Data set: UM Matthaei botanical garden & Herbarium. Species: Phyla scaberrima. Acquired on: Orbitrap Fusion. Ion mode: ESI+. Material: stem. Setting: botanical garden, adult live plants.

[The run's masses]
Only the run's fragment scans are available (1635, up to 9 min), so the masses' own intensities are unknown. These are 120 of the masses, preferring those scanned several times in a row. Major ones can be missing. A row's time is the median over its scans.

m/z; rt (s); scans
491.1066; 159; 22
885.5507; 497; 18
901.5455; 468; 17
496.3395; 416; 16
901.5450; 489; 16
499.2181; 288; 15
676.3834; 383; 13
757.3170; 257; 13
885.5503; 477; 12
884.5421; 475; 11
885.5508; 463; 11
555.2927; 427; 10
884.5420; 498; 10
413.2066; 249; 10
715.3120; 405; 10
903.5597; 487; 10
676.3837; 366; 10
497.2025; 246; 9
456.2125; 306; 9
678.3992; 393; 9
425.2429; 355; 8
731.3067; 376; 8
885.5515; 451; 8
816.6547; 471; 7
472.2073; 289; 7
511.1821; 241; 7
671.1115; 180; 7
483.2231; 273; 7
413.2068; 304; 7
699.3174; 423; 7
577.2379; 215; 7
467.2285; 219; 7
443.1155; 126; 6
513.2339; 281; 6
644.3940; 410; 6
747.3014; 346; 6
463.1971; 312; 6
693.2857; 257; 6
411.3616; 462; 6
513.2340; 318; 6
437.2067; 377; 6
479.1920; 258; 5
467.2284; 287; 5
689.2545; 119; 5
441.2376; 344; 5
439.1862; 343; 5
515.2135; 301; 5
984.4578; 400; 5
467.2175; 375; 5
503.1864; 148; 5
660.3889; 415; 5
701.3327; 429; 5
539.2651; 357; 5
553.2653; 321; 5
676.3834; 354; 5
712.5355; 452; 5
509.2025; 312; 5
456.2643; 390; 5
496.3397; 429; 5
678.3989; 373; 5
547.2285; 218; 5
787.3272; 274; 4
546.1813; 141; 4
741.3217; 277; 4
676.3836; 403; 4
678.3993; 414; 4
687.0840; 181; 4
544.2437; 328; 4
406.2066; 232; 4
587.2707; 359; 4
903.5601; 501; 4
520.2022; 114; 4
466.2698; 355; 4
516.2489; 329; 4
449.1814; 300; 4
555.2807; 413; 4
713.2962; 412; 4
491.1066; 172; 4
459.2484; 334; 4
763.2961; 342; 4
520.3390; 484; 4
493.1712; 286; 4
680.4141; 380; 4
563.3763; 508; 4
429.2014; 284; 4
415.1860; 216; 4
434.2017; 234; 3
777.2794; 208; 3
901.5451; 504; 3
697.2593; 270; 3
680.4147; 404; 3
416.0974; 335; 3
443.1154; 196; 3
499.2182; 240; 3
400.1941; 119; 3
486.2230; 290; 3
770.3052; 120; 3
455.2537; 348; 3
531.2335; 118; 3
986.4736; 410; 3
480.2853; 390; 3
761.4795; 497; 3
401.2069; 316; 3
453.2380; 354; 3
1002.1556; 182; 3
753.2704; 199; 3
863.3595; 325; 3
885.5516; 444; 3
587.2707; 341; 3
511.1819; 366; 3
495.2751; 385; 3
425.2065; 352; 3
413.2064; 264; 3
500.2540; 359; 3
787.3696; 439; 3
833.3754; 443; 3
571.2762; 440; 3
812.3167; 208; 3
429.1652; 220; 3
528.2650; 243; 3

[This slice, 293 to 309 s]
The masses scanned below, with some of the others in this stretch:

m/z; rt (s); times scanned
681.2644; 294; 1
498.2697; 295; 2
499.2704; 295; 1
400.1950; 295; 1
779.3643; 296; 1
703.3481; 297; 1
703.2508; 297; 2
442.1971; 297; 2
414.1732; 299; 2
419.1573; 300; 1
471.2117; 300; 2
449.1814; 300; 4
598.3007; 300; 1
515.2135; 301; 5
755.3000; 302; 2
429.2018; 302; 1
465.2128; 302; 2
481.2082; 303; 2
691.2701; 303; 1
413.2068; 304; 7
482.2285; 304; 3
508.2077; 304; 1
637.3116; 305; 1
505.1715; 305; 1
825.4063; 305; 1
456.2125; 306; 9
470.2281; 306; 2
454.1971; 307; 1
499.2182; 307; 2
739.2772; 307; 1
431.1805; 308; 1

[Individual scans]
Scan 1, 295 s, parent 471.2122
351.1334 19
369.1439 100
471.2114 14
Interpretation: Best ion formula, uncertain: C25H31N2O7+.
Assigned peaks:
  351.1334 C20H19N2O4+
  369.1439 C20H21N2O5+
  471.2114 C25H31N2O7+ (precursor)

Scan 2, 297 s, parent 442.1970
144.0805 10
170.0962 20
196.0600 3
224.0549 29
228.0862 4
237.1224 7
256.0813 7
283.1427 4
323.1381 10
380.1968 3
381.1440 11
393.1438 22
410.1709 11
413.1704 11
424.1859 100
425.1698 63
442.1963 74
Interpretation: C23H28N3O6+; most likely C23H27N3O6 as [M+H]+. No structure assigned. Class: Indoles and derivatives.
Assigned peaks:
  144.0805 C10H10N+
  170.0962 C12H12N+
  224.0549 C10H10NO5+
  237.1224 C12H17N2O3+
  256.0813 C11H14NO6+
  283.1427 C17H19N2O2+
  323.1381 C19H19N2O3+
  381.1440 C21H21N2O5+ (loss of C2H7NO)
  393.1438 C22H21N2O5+
  410.1709 C22H24N3O5+ (loss of CH4O)
  413.1704 C22H25N2O6+ (loss of CH3N)
  424.1859 C23H26N3O5+ (loss of H2O)
  425.1698 C23H25N2O6+ (loss of NH3)
  442.1963 C23H28N3O6+ (precursor)

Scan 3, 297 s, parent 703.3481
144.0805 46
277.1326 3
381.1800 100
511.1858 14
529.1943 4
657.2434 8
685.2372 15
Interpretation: Best ion formula, uncertain: C42H47N4O6+.
Assigned peaks:
  144.0805 C10H10N+
  381.1800 C22H25N2O4+
  511.1858 C30H27N2O6+

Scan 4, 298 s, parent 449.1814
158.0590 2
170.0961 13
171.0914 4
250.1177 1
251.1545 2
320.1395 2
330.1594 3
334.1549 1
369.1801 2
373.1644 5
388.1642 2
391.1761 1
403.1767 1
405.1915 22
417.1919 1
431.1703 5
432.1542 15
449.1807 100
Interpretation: The ion is C24H25N4O5+.
Assigned peaks:
  158.0590 C10H8NO+
  170.0961 C12H12N+
  171.0914 C11H11N2+
  250.1177 C12H16N3O3+
  251.1545 C17H19N2+
  320.1395 C19H18N3O2+
  330.1594 C21H20N3O+
  334.1549 C20H20N3O2+
  373.1644 C22H21N4O2+ (loss of C2H4O3)
  388.1642 C23H22N3O3+ (loss of CH3NO2)
  391.1761 C22H23N4O3+ (loss of C2H2O2)
  403.1767 C23H23N4O3+ (loss of CH2O2)
  405.1915 C23H25N4O3+ (loss of CO2)
  431.1703 C24H23N4O4+ (loss of H2O)
  432.1542 C24H22N3O5+ (loss of NH3)
  449.1807 C24H25N4O5+ (precursor)

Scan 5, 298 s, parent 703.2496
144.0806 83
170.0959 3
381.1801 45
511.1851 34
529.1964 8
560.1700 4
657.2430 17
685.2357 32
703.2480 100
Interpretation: C23H42F3N4O17+ fits the precursor's mass; [M+H]+ of C23H41F3N4O17. Structure not assigned.
Assigned peaks:
  144.0806 C10H10N+
  381.1801 C22H25N2O4+
  529.1964 C16H32F3N4O12+
  560.1700 C20H29F3N3O12+
  657.2430 C22H40F3N4O15+ (loss of CH2O2)
  685.2357 C23H40F3N4O16+ (loss of H2O)
  703.2480 C23H42F3N4O17+ (precursor)

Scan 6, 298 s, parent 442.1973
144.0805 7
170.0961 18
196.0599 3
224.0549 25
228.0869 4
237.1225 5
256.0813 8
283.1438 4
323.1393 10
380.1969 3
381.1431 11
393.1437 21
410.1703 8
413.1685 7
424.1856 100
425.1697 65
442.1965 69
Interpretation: C23H28N3O6+; most likely C23H27N3O6 as [M+H]+. No structure assigned.
Assigned peaks:
  144.0805 C10H10N+
  170.0961 C12H12N+
  224.0549 C10H10NO5+
  228.0869 C10H14NO5+
  237.1225 C12H17N2O3+
  256.0813 C11H14NO6+
  283.1438 C17H19N2O2+
  323.1393 C19H19N2O3+
  381.1431 C21H21N2O5+ (loss of C2H7NO)
  393.1437 C22H21N2O5+
  410.1703 C22H24N3O5+ (loss of CH4O)
  424.1856 C23H26N3O5+ (loss of H2O)
  425.1697 C23H25N2O6+ (loss of NH3)
  442.1965 C23H28N3O6+ (precursor)

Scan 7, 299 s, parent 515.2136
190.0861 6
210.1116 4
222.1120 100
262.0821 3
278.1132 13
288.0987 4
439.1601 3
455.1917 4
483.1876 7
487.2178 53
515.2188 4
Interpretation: Neutral losses: CO to 487.2178. Ranked ion formulas (unconfirmed): C25H31N4O8+, score 0.18.

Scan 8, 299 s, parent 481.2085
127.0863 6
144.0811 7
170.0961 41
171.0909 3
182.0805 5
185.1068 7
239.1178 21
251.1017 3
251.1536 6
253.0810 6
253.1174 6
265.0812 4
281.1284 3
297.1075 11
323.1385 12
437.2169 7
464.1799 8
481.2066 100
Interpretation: C25H29N4O6+; most likely C25H28N4O6 as [M+H]+. No structure assigned.
Assigned peaks:
  127.0863 C6H11N2O+
  144.0811 C10H10N+
  170.0961 C12H12N+
  171.0909 C11H11N2+
  182.0805 C9H12NO3+
  185.1068 C12H13N2+
  239.1178 C15H15N2O+
  251.1017 C12H15N2O4+
  251.1536 C17H19N2+
  253.0810 C11H13N2O5+
  253.1174 C12H17N2O4+
  265.0812 C12H13N2O5+
  281.1284 C17H17N2O2+
  297.1075 C13H17N2O6+
  323.1385 C19H19N2O3+
  437.2169 C24H29N4O4+ (loss of CO2)
  464.1799 C25H26N3O6+ (loss of NH3)
  481.2066 C25H29N4O6+ (precursor)

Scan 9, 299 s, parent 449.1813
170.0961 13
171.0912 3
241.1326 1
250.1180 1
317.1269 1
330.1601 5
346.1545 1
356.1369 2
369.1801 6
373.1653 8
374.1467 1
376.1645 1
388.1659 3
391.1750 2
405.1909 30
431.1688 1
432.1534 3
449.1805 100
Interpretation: The ion is C24H25N4O5+.
Assigned peaks:
  170.0961 C12H12N+
  171.0912 C11H11N2+
  330.1601 C21H20N3O+
  346.1545 C21H20N3O2+
  373.1653 C22H21N4O2+ (loss of C2H4O3)
  388.1659 C23H22N3O3+ (loss of CH3NO2)
  391.1750 C22H23N4O3+ (loss of C2H2O2)
  405.1909 C23H25N4O3+ (loss of CO2)
  449.1805 C24H25N4O5+ (precursor)

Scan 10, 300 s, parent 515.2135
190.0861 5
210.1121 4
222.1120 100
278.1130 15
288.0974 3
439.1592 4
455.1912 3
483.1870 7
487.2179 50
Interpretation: Neutral losses: CO to 487.2179. Ranked ion formulas (unconfirmed): C23H33F2N4O5S+, score 0.90; C25H31N4O8+, score 0.10. If right, neutral C23H32F2N4O5S, [M+H]+. Under C23H33F2N4O5S+: assigned ions: 487.2179 C22H33F2N4O4S+, 483.1870 C22H29F2N4O4S+, 439.1592 C20H25F2N4O3S+, 190.0861 C11H12NO2+.

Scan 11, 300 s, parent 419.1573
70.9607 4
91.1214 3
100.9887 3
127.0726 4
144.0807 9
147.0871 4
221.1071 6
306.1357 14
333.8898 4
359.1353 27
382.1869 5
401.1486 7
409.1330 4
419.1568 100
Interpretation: Best ion formula, uncertain: C22H24N2NaO5+.
Assigned peaks:
  127.0726 C5H12NaO2+
  144.0807 C10H10N+
  221.1071 C15H13N2+
  306.1357 C19H18N2O2+•
  359.1353 C20H20N2NaO3+ (loss of C2H4O2)
  419.1568 C22H24N2NaO5+ (precursor)

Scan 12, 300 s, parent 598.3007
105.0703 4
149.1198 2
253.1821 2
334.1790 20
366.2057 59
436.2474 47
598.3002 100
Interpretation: Neutral losses: C6H10O5 to 436.2474. Ranked ion formulas (unconfirmed): C33H44NO9+, score 0.66. Under C33H44NO9+: fragment formulas: 436.2474 C27H34NO4+, 366.2057 C23H28NO3+, 334.1790 C22H24NO2+, 105.0703 C8H9+.

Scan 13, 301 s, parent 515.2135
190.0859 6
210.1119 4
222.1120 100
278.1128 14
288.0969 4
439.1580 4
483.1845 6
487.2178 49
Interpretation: Neutral losses: CO to 487.2178. Ranked ion formulas (unconfirmed): C25H31N4O8+, score 0.30.

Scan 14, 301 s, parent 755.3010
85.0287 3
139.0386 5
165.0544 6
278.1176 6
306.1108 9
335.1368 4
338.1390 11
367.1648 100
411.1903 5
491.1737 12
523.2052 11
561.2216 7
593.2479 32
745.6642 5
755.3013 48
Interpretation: Best ion formula, uncertain: C38H47N2O14+.
Assigned peaks:
  139.0386 C7H7O3+
  165.0544 C9H9O3+
  278.1176 C18H16NO2+
  338.1390 C20H20NO4+
  367.1648 C21H23N2O4+
  411.1903 C23H27N2O5+
  523.2052 C25H33NO11+•
  561.2216 C31H33N2O8+
  593.2479 C32H37N2O9+
  755.3013 C38H47N2O14+ (precursor)

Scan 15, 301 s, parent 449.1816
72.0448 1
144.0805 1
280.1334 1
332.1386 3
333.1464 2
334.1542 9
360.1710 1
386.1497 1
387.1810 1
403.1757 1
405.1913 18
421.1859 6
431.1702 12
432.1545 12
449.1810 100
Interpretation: Best ion formula, uncertain: C24H25N4O5+.
Assigned peaks:
  72.0448 C3H6NO+
  144.0805 C10H10N+
  280.1334 C18H18NO2+
  332.1386 C20H18N3O2+
  333.1464 C20H19N3O2+•
  334.1542 C20H20N3O2+
  360.1710 C22H22N3O2+ (loss of C2H3NO3)
  387.1810 C23H23N4O2+ (loss of CH2O3)
  403.1757 C23H23N4O3+ (loss of CH2O2)
  405.1913 C23H25N4O3+ (loss of CO2)
  421.1859 C23H25N4O4+ (loss of CO)
  431.1702 C24H23N4O4+ (loss of H2O)
  432.1545 C24H22N3O5+ (loss of NH3)
  449.1810 C24H25N4O5+ (precursor)

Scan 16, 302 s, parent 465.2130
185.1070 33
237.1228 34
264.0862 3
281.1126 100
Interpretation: Best ion formula, uncertain: C25H29N4O5+.
Assigned peaks:
  185.1070 C12H13N2+
  237.1228 C12H17N2O3+
  281.1126 C13H17N2O5+

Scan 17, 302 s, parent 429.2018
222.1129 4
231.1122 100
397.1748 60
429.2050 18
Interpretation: C23H29N2O6+; most likely C23H28N2O6 as [M+H]+. No structure assigned.
Assigned peaks:
  222.1129 C12H16NO3+
  231.1122 C13H15N2O2+
  397.1748 C22H25N2O5+ (loss of CH4O)
  429.2050 C23H29N2O6+ (precursor)

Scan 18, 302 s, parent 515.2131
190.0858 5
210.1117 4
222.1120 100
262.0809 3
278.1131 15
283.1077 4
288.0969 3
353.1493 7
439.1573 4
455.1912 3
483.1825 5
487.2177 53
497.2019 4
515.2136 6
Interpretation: Neutral losses: CO to 487.2177. Ranked ion formulas (unconfirmed): C25H31N4O8+, score 0.45.

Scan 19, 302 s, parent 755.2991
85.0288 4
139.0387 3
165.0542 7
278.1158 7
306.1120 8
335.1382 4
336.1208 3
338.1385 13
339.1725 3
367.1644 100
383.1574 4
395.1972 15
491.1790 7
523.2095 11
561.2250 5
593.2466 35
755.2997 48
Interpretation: Best ion formula, uncertain: C38H47N2O14+.
Assigned peaks:
  165.0542 C9H9O3+
  306.1120 C19H16NO3+
  335.1382 C20H19N2O3+
  338.1385 C20H20NO4+
  367.1644 C21H23N2O4+
  561.2250 C36H33O6+
  593.2466 C29H39NO12+•
  755.2997 C38H47N2O14+ (precursor)

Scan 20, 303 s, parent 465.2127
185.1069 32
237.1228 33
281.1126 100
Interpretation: Best ion formula, uncertain: C25H29N4O5+.
Assigned peaks:
  185.1069 C12H13N2+
  237.1228 C12H17N2O3+
  281.1126 C13H17N2O5+

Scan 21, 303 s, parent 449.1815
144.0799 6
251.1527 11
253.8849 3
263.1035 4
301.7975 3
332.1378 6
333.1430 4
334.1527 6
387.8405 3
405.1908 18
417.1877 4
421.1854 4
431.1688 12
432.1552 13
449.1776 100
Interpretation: Neutral losses: NH3 to 432.1552, CO to 421.1854, CO2 to 405.1908. Ranked ion formulas (unconfirmed): C20H31N2NaO6P+, score 0.26.

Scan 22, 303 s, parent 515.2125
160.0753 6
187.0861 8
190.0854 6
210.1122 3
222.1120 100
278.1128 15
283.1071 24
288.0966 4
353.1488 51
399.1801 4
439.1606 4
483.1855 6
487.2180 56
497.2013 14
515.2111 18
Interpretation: Neutral losses: H2O to 497.2013, CO to 487.2180. Ranked ion formulas (unconfirmed): C21H37N2NaO9P+, score 0.60; C25H31N4O8+, score 0.40. If right, neutral C21H37N2O9P, [M+Na]+. Under C21H37N2NaO9P+: fragments: 497.2013 C21H35N2NaO8P+, 487.2180 C20H37N2NaO8P+, 483.1855 C20H33N2NaO8P+, 288.0966 C10H20NNaO5P+, 278.1128 C9H22NNaO5P+, 222.1120 C12H16NO3+, 190.0854 C11H12NO2+, 160.0753 C10H10NO+.

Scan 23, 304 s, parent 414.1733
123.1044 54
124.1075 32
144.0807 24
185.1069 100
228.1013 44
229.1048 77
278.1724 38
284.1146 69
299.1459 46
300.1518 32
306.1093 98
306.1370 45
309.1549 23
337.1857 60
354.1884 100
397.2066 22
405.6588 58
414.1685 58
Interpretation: Low-mass fragments fit 144.0807 C10H10N+.

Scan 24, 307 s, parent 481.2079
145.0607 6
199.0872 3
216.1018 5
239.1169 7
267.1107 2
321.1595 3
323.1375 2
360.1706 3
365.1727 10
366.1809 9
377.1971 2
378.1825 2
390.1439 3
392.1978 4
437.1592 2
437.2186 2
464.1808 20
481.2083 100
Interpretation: C25H29N4O6+; most likely C25H28N4O6 as [M+H]+. No structure assigned.
Assigned peaks:
  145.0607 C5H9N2O3+
  199.0872 C12H11N2O+
  216.1018 C13H14NO2+
  239.1169 C15H15N2O+
  321.1595 C20H21N2O2+
  360.1706 C22H22N3O2+
  365.1727 C21H23N3O3+•
  366.1809 C21H24N3O3+
  377.1971 C22H25N4O2+
  390.1439 C22H20N3O4+ (loss of C3H9NO2)
  437.2186 C24H29N4O4+ (loss of CO2)
  464.1808 C25H26N3O6+ (loss of NH3)
  481.2083 C25H29N4O6+ (precursor)

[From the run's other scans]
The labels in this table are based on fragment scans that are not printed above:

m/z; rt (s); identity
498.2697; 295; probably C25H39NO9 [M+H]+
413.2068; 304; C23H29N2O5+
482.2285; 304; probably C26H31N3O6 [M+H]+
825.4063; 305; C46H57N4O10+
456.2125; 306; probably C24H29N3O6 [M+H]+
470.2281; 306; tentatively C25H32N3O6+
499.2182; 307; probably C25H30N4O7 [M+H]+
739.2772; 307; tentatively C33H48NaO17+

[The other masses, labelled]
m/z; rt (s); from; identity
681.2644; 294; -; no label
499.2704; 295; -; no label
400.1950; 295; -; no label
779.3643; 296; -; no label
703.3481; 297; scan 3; tentatively C42H47N4O6+
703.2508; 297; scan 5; probably C23H41F3N4O17 [M+H]+
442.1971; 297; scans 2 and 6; probably C23H27N3O6 [M+H]+
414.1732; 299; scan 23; no label
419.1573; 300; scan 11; tentatively C22H24N2NaO5+
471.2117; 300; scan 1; tentatively C25H31N2O7+
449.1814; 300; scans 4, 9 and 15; C24H25N4O5+
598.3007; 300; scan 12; no label
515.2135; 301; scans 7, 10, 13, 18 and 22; no label
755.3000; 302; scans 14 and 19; tentatively C38H47N2O14+
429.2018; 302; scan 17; probably C23H28N2O6 [M+H]+
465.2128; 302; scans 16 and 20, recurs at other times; tentatively C25H29N4O5+ (perhaps background, or a peak's tail)
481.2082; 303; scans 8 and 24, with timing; probably [M+H-H2O]+ of the molecule that gives 499.2182 (C25H30N4O7)
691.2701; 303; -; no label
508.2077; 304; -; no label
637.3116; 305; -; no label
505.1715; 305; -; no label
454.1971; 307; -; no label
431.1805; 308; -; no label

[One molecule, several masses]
- At 307 s, 2 masses probably come from one molecule, C25H30N4O7: 499.2182 [M+H]+ and 481.2082 [M+H-H2O]+.